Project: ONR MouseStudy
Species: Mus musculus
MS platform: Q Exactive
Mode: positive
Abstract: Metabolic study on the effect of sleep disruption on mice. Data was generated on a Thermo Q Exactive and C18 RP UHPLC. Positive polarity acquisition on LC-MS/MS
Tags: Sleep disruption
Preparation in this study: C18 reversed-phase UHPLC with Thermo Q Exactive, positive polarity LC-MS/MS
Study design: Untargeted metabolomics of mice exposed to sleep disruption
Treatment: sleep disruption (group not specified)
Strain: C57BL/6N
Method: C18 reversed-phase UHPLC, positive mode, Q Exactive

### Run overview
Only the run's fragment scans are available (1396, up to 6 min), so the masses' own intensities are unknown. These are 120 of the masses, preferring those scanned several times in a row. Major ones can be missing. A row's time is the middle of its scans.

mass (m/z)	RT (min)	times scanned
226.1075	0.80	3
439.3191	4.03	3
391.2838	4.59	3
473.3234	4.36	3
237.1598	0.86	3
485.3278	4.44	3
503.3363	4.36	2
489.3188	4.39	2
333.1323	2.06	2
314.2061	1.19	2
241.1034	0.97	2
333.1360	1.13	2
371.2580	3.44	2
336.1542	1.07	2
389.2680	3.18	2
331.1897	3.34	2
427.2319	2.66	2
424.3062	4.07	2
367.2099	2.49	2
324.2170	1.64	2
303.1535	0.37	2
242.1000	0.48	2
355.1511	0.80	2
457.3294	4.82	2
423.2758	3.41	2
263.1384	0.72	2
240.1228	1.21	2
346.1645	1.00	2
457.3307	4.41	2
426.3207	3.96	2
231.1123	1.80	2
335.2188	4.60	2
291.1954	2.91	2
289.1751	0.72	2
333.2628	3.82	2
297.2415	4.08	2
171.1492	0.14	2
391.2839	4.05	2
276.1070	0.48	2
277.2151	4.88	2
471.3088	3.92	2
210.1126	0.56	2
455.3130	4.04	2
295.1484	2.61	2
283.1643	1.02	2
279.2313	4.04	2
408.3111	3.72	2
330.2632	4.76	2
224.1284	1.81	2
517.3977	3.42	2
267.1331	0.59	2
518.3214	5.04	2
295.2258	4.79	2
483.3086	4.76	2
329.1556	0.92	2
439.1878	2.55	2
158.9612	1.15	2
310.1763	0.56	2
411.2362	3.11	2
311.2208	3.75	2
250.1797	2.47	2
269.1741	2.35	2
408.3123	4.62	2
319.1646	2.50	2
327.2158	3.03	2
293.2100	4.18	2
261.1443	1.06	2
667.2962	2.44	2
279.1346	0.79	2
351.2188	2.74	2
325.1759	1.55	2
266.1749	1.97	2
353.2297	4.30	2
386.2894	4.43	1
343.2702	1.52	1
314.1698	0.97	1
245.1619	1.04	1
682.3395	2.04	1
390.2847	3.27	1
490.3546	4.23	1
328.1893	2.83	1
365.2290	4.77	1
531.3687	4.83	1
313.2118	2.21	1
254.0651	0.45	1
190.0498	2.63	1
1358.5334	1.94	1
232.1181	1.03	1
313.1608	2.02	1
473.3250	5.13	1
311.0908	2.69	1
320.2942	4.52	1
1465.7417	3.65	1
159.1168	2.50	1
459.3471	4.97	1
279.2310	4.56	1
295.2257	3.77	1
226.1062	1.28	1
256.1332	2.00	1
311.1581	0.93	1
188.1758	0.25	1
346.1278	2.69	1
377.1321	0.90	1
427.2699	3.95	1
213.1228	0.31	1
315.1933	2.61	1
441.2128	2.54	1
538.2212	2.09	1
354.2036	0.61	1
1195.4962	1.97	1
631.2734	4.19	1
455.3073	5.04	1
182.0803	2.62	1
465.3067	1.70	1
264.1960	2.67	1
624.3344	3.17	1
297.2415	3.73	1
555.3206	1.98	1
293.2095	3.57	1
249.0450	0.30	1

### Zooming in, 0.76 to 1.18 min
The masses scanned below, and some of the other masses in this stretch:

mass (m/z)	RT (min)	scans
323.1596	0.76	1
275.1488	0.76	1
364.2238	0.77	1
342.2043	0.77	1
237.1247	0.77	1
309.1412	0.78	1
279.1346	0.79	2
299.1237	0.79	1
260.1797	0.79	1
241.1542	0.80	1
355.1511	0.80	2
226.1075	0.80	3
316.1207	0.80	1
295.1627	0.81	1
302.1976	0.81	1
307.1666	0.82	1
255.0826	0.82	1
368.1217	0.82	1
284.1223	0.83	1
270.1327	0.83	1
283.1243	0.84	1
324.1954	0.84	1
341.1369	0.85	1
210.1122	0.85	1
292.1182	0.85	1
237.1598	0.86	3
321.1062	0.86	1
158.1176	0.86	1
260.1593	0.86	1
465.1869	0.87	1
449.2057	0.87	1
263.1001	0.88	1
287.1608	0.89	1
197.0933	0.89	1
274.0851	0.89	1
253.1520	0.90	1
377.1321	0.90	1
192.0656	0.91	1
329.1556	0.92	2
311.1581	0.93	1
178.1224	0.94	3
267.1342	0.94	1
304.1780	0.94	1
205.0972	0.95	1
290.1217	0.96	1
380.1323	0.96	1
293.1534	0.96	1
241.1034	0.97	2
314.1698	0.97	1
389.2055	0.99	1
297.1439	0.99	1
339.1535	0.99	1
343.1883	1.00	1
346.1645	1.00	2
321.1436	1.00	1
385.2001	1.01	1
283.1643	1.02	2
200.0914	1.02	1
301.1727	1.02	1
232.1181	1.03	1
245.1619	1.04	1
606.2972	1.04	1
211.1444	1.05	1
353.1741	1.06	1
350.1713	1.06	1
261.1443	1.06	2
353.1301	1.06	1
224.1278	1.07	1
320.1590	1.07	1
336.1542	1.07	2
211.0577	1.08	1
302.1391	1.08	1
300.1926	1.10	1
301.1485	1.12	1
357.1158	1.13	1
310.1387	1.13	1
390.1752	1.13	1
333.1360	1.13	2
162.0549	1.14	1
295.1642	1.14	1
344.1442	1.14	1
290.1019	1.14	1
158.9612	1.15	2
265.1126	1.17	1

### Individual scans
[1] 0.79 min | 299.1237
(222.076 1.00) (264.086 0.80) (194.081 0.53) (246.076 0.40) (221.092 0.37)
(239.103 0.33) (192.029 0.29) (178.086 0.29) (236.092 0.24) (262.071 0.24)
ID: Best ion formula, uncertain: C13H19N2O6+. This scan alone may not settle the call.
Assigned peaks: 178.086: C10H12NO2+ | 194.081: C10H12NO3+ | 221.092: C11H13N2O3+ (C2H6O3 lost) | 222.076: C11H12NO4+ (C2H7NO2 lost) | 236.092: C12H14NO4+ (CH5NO2 lost) | 239.103: C11H15N2O4+ (C2H4O2 lost) | 246.076: C13H12NO4+ (2 H2O + NH3 lost) | 264.086: C13H14NO5+ (H2O + NH3 lost)

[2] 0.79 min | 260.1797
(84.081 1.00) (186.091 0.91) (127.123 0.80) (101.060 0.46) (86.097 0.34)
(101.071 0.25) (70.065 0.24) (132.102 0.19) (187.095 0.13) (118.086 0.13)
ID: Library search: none. Formula: undetermined. Fragments with one fitting formula: 127.123 C7H15N2+, 101.071 C4H9N2O+, 86.097 C5H12N+, 84.081 C5H10N+, 70.065 C4H8N+.

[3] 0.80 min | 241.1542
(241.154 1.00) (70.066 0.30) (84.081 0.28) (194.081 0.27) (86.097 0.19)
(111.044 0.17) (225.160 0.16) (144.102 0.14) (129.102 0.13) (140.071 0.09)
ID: Best ion formula, uncertain: C12H21N2O3+.
Assigned peaks: 70.066: C4H8N+ | 84.081: C5H10N+ | 86.097: C5H12N+ | 111.044: C6H7O2+ | 129.102: C6H13N2O+ | 140.071: C7H10NO2+ | 144.102: C7H14NO2+ (C5H7NO lost) | 241.154: C12H21N2O3+ (precursor)

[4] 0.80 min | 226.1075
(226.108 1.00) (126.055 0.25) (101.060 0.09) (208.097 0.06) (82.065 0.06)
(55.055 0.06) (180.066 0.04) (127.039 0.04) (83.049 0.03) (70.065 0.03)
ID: C11H16NO4+; most likely C11H15NO4 as [M+H]+. No structure assigned.
Chance of each structure for C11H15NO4 [M+H]+: 5-(3-hydroxy-2-methyl-4-oxo-1-pyridinyl)pentanoic acid, Cc1c(O)c(=O)ccn1CCCCC(=O)O, p=0.17 | Cc1cc(O)cc(=O)n1CCCCC(=O)O (in silico), p=0.06 | something else, p=0.77
Assigned peaks: 55.055: C4H7+ | 70.065: C4H8N+ | 82.065: C5H8N+ | 83.049: C5H7O+ | 101.060: C5H9O2+ | 126.055: C6H8NO2+ | 127.039: C6H7O3+ (C5H9NO lost) | 180.066: C9H10NO3+ (C2H6O lost) | 208.097: C11H14NO3+ (H2O lost) | 226.108: C11H16NO4+ (precursor)

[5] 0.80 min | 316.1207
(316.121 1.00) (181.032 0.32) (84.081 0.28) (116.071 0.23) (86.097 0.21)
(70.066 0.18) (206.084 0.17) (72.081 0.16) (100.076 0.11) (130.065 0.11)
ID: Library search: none. Formula candidates: C14H22NO5S+ 0.53. The first would be C14H21NO5S as [M+H]+. Assuming C14H22NO5S+: fragments: 206.084 C8H16NO3S+, 181.032 C9H9O2S+, 130.065 C9H8N+, 116.071 C5H10NO2+, 100.076 C5H10NO+, 86.097 C5H12N+, 84.081 C5H10N+, 72.081 C4H10N+, 70.066 C4H8N+.

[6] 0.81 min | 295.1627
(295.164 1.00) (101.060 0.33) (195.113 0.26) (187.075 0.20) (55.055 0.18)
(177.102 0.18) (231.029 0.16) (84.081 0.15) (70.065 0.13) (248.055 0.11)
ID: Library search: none. Formula candidates: C15H23N2O4+ 0.60. The first would be C15H22N2O4 as [M+H]+. Assuming C15H23N2O4+: assigned ions: 195.113 C10H15N2O2+, 187.075 C12H11O2+, 177.102 C10H13N2O+, 101.060 C5H9O2+, 84.081 C5H10N+, 70.065 C4H8N+, 55.055 C4H7+.

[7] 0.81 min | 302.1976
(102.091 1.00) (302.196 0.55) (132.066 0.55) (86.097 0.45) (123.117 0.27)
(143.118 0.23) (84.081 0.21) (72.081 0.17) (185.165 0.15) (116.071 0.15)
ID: Best ion formula, uncertain: C15H28NO5+. This scan alone may not settle the call.
Chance of each structure for C15H27NO5 [M+H]+: CC1(C)CC(OC(=O)CCC(=O)O)CC(C)(C)N1CCO, p=0.44 | something else, p=0.56
Assigned peaks: 72.081: C4H10N+ | 84.081: C5H10N+ | 86.097: C5H12N+ | 102.091: C5H12NO+ | 116.071: C5H10NO2+ | 123.117: C9H15+ | 132.066: C5H10NO3+ | 302.196: C15H28NO5+ (precursor)

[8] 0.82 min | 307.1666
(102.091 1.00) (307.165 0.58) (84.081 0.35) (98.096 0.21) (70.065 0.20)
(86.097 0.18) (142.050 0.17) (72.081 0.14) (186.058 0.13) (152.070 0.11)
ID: Best ion formula, uncertain: C16H23N2O4+. This scan alone may not settle the call.
Assigned peaks: 70.065: C4H8N+ | 72.081: C4H10N+ | 84.081: C5H10N+ | 86.097: C5H12N+ | 98.096: C6H12N+ | 102.091: C5H12NO+ | 142.050: C6H8NO3+ | 152.070: C8H10NO2+ | 307.165: C16H23N2O4+ (precursor)

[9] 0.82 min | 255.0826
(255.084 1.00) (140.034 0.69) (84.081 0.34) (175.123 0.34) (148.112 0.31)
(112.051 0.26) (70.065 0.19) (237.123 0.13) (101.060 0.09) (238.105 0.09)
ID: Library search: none. Formula: undetermined.

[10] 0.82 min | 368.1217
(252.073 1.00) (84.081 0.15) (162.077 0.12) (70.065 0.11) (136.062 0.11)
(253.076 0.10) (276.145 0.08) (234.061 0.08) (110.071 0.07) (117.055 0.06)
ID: C14H18N5O7+; most likely C14H17N5O7 as [M+H]+. No structure assigned. This scan alone may not settle the call.
Chance of each structure for C14H17N5O7 [M+H]+: O=C(O)CC(Nc1ncnc2c1ncn2C1CC(O)C(CO)O1)C(=O)O (in silico), p=0.16 | something else, p=0.84
Assigned peaks: 70.065: C4H8N+ | 84.081: C5H10N+ | 110.071: C5H8N3+ | 117.055: C5H9O3+ | 136.062: C5H6N5+ | 162.077: C7H8N5+ | 252.073: C9H10N5O4+

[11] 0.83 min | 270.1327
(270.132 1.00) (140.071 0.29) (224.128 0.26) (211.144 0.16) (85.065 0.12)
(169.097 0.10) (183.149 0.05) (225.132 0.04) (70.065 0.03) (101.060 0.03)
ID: Best ion formula, uncertain: C13H20NO5+. This ion alone may not settle the call.
Assigned peaks: 70.065: C4H8N+ | 85.065: C5H9O+ | 101.060: C5H9O2+ | 140.071: C7H10NO2+ | 224.128: C12H18NO3+ (CH2O2 lost) | 270.132: C13H20NO5+ (precursor)

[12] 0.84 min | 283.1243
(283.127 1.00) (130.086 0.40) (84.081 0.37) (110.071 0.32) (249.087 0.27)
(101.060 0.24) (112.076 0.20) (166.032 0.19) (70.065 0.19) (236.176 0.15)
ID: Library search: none. Formula candidates: C8H19N4O7+ 0.11. Fragments with one fitting formula: 84.081 C5H10N+, 70.065 C4H8N+.

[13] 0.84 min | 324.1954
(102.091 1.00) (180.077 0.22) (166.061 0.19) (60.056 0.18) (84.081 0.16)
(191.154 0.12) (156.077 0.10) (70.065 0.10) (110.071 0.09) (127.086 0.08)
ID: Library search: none. Formula: undetermined. Fragments with one fitting formula: 84.081 C5H10N+, 70.065 C4H8N+.

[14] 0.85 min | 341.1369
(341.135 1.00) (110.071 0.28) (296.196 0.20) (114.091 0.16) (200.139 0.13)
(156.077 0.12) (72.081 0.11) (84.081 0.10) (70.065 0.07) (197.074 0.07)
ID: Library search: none. Formula: undetermined. Fragments with one fitting formula: 84.081 C5H10N+, 72.081 C4H10N+, 70.065 C4H8N+.

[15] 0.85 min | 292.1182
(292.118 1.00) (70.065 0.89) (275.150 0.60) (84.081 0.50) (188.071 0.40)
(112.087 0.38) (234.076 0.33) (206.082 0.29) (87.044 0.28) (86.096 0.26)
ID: Best ion formula, uncertain: C15H18NO5+. This ion alone may not settle the call.
Assigned peaks: 70.065: C4H8N+ | 84.081: C5H10N+ | 86.096: C5H12N+ | 87.044: C4H7O2+ | 188.071: C11H10NO2+ | 206.082: C11H12NO3+ (C4H6O2 lost) | 234.076: C12H12NO4+ (C3H6O lost) | 292.118: C15H18NO5+ (precursor)

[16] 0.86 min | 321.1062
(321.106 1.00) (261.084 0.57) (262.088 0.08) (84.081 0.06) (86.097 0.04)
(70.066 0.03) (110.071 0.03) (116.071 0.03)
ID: Best ion formula, uncertain: C13H18N2NaO6+. This ion alone may not settle the call.
Assigned peaks: 70.066: C4H8N+ | 84.081: C5H10N+ | 86.097: C5H12N+ | 116.071: C5H10NO2+ | 261.084: C11H14N2NaO4+ (C2H4O2 lost) | 321.106: C13H18N2NaO6+ (precursor)

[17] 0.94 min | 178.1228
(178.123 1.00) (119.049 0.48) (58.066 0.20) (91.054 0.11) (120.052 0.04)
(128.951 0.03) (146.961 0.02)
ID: Ion formula C11H16NO+; adduct and structure open. Likely class: Benzene and substituted derivatives.
Chance of each structure for C11H16NO [M]+: (3-formylphenyl)methyl-trimethylazanium, C[N+](C)(C)Cc1cccc(C=O)c1, p=0.34 | (2-formylphenyl)methyl-trimethylazanium, C[N+](C)(C)Cc1ccccc1C=O, p=0.27 | trimethyl(phenacyl)azanium, C[N+](C)(C)CC(=O)c1ccccc1, p=0.16 | (4-formylphenyl)methyl-trimethylazanium, C[N+](C)(C)Cc1ccc(C=O)cc1, p=0.04 | something else, p=0.19
Assigned peaks: 58.066: C3H8N+ | 91.054: C7H7+ (C4H9NO lost) | 119.049: C8H7O+ (C3H9N lost) | 178.123: C11H16NO+ (precursor)

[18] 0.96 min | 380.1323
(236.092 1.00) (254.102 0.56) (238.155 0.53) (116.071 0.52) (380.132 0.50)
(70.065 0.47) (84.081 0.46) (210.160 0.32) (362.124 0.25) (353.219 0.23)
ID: Best ion formula, uncertain: C18H22NO8+. This scan alone may not settle the call.
Assigned peaks: 70.065: C4H8N+ | 84.081: C5H10N+ | 116.071: C5H10NO2+ | 236.092: C12H14NO4+ | 254.102: C12H16NO5+ | 362.124: C18H20NO7+ (H2O lost) | 380.132: C18H22NO8+ (precursor)

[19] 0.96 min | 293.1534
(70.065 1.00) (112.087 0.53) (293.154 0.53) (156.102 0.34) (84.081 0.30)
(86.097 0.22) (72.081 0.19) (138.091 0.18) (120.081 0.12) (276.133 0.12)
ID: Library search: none. Formula: undetermined. Fragments with one fitting formula: 120.081 C8H10N+, 86.097 C5H12N+, 84.081 C5H10N+, 72.081 C4H10N+, 70.065 C4H8N+.

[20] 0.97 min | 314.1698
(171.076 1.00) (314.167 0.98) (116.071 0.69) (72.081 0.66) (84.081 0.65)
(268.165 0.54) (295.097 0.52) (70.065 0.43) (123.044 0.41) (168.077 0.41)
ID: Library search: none. Formula candidates: C14H24N3O5+ 0.75. The first would be C14H23N3O5 as [M+H]+. Assuming C14H24N3O5+: assigned product ions: 268.165 C13H22N3O3+, 171.076 C7H11N2O3+, 168.077 C7H10N3O2+, 123.044 C7H7O2+, 116.071 C5H10NO2+, 84.081 C5H10N+, 72.081 C4H10N+, 70.065 C4H8N+. Losses from the precursor: CH2O2 to 268.165.

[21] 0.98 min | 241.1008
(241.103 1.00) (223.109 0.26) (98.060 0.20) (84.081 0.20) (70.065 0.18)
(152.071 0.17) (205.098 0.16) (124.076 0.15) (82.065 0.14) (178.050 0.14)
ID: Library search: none. Formula: undetermined. Fragments with one fitting formula: 84.081 C5H10N+, 82.065 C5H8N+, 70.065 C4H8N+.

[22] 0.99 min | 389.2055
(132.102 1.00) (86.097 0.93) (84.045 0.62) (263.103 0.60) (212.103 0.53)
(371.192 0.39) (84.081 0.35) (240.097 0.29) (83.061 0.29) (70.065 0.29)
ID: Best ion formula, uncertain: C16H29N4O7+. This scan alone may not settle the call.
Assigned peaks: 70.065: C4H8N+ | 83.061: C4H7N2+ | 84.045: C4H6NO+ | 84.081: C5H10N+ | 86.097: C5H12N+ | 132.102: C6H14NO2+ | 212.103: C9H14N3O3+ | 240.097: C10H14N3O4+ | 263.103: C13H15N2O4+ | 371.192: C16H27N4O6+ (H2O lost)

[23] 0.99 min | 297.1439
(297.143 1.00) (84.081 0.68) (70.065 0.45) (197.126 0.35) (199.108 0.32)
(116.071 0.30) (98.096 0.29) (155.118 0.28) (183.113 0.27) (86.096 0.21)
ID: C14H21N2O5+; most likely C14H20N2O5 as [M+H]+. No structure assigned.
Assigned peaks: 70.065: C4H8N+ | 84.081: C5H10N+ | 86.096: C5H12N+ | 98.096: C6H12N+ | 116.071: C5H10NO2+ | 155.118: C8H15N2O+ | 183.113: C9H15N2O2+ | 199.108: C9H15N2O3+ (C5H6O2 lost) | 297.143: C14H21N2O5+ (precursor)

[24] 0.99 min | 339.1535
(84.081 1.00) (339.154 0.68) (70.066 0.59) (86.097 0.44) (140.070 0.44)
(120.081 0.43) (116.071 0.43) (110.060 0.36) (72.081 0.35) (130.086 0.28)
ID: Best ion formula, uncertain: C16H23N2O6+.
Assigned peaks: 70.066: C4H8N+ | 72.081: C4H10N+ | 84.081: C5H10N+ | 86.097: C5H12N+ | 110.060: C6H8NO+ | 116.071: C5H10NO2+ | 120.081: C8H10N+ | 130.086: C6H12NO2+ | 140.070: C7H10NO2+ | 339.154: C16H23N2O6+ (precursor)

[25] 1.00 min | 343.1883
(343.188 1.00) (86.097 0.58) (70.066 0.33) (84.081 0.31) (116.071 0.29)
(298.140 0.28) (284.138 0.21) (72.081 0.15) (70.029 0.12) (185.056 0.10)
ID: C17H23N6O2+; most likely C17H22N6O2 as [M+H]+. No structure assigned. This scan alone may not settle the call.
Chance of each structure for C17H22N6O2 [M+H]+: NC(N)=NCCCC1NC(=O)C(Cc2c[nH]c3ccccc23)NC1=O, p=0.40 | something else, p=0.60
Assigned peaks: 70.029: C3H4NO+ | 70.066: C4H8N+ | 72.081: C4H10N+ | 84.081: C5H10N+ | 86.097: C5H12N+ | 116.071: C5H10NO2+ | 185.056: C8H5N6+ | 284.138: C16H18N3O2+ (CH5N3 lost) | 298.140: C16H18N4O2+• | 343.188: C17H23N6O2+ (precursor)

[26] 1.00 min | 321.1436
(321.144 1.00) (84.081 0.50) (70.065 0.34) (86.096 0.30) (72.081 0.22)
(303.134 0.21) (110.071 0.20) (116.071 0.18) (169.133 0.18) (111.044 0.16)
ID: Best ion formula, uncertain: C16H21N2O5+.
Assigned peaks: 70.065: C4H8N+ | 72.081: C4H10N+ | 84.081: C5H10N+ | 86.096: C5H12N+ | 111.044: C6H7O2+ | 116.071: C5H10NO2+ | 169.133: C9H17N2O+ | 303.134: C16H19N2O4+ (H2O lost) | 321.144: C16H21N2O5+ (precursor)

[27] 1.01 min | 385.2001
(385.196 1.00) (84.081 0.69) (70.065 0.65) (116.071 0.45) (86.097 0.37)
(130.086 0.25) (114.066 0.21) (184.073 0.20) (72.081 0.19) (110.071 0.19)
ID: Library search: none. Formula: undetermined. Fragments with one fitting formula: 116.071 C5H10NO2+, 86.097 C5H12N+, 84.081 C5H10N+, 72.081 C4H10N+, 70.065 C4H8N+.

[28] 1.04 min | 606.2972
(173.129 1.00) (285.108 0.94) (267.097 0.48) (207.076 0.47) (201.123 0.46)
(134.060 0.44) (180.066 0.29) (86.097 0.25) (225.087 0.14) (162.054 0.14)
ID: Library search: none. Formula: undetermined. Fragments with one fitting formula: 86.097 C5H12N+.

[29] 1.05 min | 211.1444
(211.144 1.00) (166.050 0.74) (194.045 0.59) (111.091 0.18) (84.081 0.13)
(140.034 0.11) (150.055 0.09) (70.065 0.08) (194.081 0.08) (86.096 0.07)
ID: Best ion formula, uncertain: C11H19N2O2+. This scan alone may not settle the call.

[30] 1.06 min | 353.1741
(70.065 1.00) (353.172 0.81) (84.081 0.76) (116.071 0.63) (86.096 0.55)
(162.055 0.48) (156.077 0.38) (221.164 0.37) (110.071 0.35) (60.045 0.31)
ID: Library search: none. Formula candidates: C14H29N2O6S+ 0.12. Fragments with one fitting formula: 116.071 C5H10NO2+, 86.096 C5H12N+, 84.081 C5H10N+, 70.065 C4H8N+, 60.045 C2H6NO+.

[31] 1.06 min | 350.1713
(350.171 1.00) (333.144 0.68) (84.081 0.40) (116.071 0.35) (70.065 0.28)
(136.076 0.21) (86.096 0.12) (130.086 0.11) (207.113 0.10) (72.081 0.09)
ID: C17H24N3O5+; most likely C17H23N3O5 as [M+H]+. No structure assigned.
Assigned peaks: 70.065: C4H8N+ | 72.081: C4H10N+ | 84.081: C5H10N+ | 86.096: C5H12N+ | 116.071: C5H10NO2+ | 130.086: C6H12NO2+ | 136.076: C8H10NO+ | 207.113: C11H15N2O2+ | 333.144: C17H21N2O5+ (NH3 lost) | 350.171: C17H24N3O5+ (precursor)

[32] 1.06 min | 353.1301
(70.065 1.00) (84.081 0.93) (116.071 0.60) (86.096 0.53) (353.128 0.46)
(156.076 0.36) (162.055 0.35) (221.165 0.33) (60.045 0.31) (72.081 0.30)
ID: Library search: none. Formula candidates: C11H21N4O9+ 0.43; C14H22N2NaO7+ 0.18. Fragments with one fitting formula: 116.071 C5H10NO2+, 86.096 C5H12N+, 84.081 C5H10N+, 72.081 C4H10N+, 70.065 C4H8N+, 60.045 C2H6NO+.

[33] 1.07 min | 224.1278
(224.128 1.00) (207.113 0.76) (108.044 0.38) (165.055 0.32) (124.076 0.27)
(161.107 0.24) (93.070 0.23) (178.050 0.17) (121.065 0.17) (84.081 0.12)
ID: Best ion formula, uncertain: C12H18NO3+. This scan alone may not settle the call.
Assigned peaks: 84.081: C5H10N+ | 93.070: C7H9+ | 108.044: C6H6NO+ | 121.065: C8H9O+ | 124.076: C7H10NO+ | 165.055: C9H9O3+ (C3H9N lost) | 224.128: C12H18NO3+ (precursor)

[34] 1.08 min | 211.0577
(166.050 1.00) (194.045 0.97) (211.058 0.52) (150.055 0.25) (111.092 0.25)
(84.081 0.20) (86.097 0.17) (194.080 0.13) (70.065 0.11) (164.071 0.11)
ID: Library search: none. Formula: undetermined.

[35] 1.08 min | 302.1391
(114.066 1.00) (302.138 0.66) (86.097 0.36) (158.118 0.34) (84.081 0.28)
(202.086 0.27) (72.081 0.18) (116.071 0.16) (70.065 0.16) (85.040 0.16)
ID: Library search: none. Formula: undetermined. Fragments with one fitting formula: 116.071 C5H10NO2+, 86.097 C5H12N+, 85.040 C3H5N2O+, 84.081 C5H10N+, 72.081 C4H10N+, 70.065 C4H8N+.

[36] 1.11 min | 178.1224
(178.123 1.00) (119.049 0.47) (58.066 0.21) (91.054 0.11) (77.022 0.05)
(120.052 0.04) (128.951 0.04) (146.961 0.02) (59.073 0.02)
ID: Ion formula C11H16NO+; adduct and structure open. This scan alone may not settle the call.
Chance of each structure for C11H16NO [M]+: (2-formylphenyl)methyl-trimethylazanium, C[N+](C)(C)Cc1ccccc1C=O, p=0.34 | (3-formylphenyl)methyl-trimethylazanium, C[N+](C)(C)Cc1cccc(C=O)c1, p=0.17 | trimethyl(phenacyl)azanium, C[N+](C)(C)CC(=O)c1ccccc1, p=0.07 | (4-formylphenyl)methyl-trimethylazanium, C[N+](C)(C)Cc1ccc(C=O)cc1, p=0.05 | something else, p=0.37
Assigned peaks: 58.066: C3H8N+ | 91.054: C7H7+ (C4H9NO lost) | 119.049: C8H7O+ (C3H9N lost) | 178.123: C11H16NO+ (precursor)

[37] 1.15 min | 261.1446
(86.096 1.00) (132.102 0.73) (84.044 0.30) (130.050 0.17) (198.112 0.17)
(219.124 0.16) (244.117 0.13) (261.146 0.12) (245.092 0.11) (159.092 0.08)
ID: [M+H]+ of C11H20N2O5. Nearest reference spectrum gamma-Glutamylleucine, CC(C)CC(N=C(O)CCC(N)C(=O)O)C(=O)O; the fit is partial, so an isomer is as likely. Belongs to Organic acids and derivatives / Carboxylic acids and derivatives.
Assigned peaks: 84.044: C4H6NO+ | 86.096: C5H12N+ | 130.050: C5H8NO3+ | 132.102: C6H14NO2+ | 198.112: C10H16NO3+ (CH5NO2 lost) | 244.117: C11H18NO5+ (NH3 lost) | 261.146: C11H21N2O5+ (precursor)

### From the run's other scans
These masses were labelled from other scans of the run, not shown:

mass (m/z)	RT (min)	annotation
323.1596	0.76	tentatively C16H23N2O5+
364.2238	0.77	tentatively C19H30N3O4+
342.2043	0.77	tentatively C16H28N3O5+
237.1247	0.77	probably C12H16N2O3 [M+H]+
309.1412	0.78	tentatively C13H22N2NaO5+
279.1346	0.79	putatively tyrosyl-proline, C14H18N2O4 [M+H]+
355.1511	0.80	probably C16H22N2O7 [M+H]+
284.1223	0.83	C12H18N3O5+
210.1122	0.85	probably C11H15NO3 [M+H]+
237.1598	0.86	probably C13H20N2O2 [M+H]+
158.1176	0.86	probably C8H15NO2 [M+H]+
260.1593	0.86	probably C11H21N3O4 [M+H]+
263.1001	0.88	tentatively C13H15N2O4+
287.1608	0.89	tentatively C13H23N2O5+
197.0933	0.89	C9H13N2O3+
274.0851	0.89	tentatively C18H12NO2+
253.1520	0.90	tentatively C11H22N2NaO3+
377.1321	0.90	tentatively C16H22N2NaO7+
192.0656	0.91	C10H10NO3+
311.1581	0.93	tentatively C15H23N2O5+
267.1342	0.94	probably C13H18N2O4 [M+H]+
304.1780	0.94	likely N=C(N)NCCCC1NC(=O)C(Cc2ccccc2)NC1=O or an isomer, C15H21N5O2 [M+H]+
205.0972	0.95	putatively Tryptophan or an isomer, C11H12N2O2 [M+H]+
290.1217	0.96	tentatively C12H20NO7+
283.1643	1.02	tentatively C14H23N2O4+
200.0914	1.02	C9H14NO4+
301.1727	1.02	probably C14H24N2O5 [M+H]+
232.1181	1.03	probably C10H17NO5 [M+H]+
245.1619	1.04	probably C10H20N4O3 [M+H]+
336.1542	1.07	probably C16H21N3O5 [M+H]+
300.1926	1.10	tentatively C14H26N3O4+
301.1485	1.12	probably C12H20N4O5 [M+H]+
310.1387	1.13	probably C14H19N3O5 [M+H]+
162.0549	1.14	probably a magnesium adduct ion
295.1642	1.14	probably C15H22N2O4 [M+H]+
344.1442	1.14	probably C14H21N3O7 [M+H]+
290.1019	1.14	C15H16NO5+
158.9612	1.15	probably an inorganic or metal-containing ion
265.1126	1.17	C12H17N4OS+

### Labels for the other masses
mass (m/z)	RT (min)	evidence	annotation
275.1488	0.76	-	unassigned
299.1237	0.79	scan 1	tentatively C13H19N2O6+
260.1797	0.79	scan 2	unassigned
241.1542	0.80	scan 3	tentatively C12H21N2O3+
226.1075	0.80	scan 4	probably C11H15NO4 [M+H]+
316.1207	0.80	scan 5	unassigned
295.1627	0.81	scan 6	unassigned
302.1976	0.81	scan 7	tentatively C15H28NO5+
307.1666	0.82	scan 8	tentatively C16H23N2O4+
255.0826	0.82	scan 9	unassigned
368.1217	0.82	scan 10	probably C14H17N5O7 [M+H]+
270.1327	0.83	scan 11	tentatively C13H20NO5+
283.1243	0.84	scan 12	unassigned
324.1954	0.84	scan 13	unassigned
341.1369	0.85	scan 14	unassigned
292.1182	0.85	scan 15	tentatively C15H18NO5+
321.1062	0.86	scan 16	tentatively C13H18N2NaO6+
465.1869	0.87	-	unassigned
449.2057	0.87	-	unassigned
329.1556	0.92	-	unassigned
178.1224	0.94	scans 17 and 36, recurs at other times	C11H16NO+ (perhaps background, or a peak's tail)
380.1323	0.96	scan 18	tentatively C18H22NO8+
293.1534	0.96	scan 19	unassigned
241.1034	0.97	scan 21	unassigned
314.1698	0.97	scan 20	unassigned
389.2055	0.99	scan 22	tentatively C16H29N4O7+
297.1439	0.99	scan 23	probably C14H20N2O5 [M+H]+
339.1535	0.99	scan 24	tentatively C16H23N2O6+
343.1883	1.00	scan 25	probably C17H22N6O2 [M+H]+
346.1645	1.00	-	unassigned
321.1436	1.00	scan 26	tentatively C16H21N2O5+
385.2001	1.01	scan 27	unassigned
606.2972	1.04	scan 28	unassigned
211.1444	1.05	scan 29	tentatively C11H19N2O2+
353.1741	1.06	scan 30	unassigned
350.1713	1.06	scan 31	probably C17H23N3O5 [M+H]+
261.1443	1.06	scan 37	tentatively gamma-Glutamylleucine or an isomer, C11H20N2O5 [M+H]+
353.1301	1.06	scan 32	unassigned
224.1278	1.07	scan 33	tentatively C12H18NO3+
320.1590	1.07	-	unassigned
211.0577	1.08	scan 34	unassigned
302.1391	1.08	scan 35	unassigned
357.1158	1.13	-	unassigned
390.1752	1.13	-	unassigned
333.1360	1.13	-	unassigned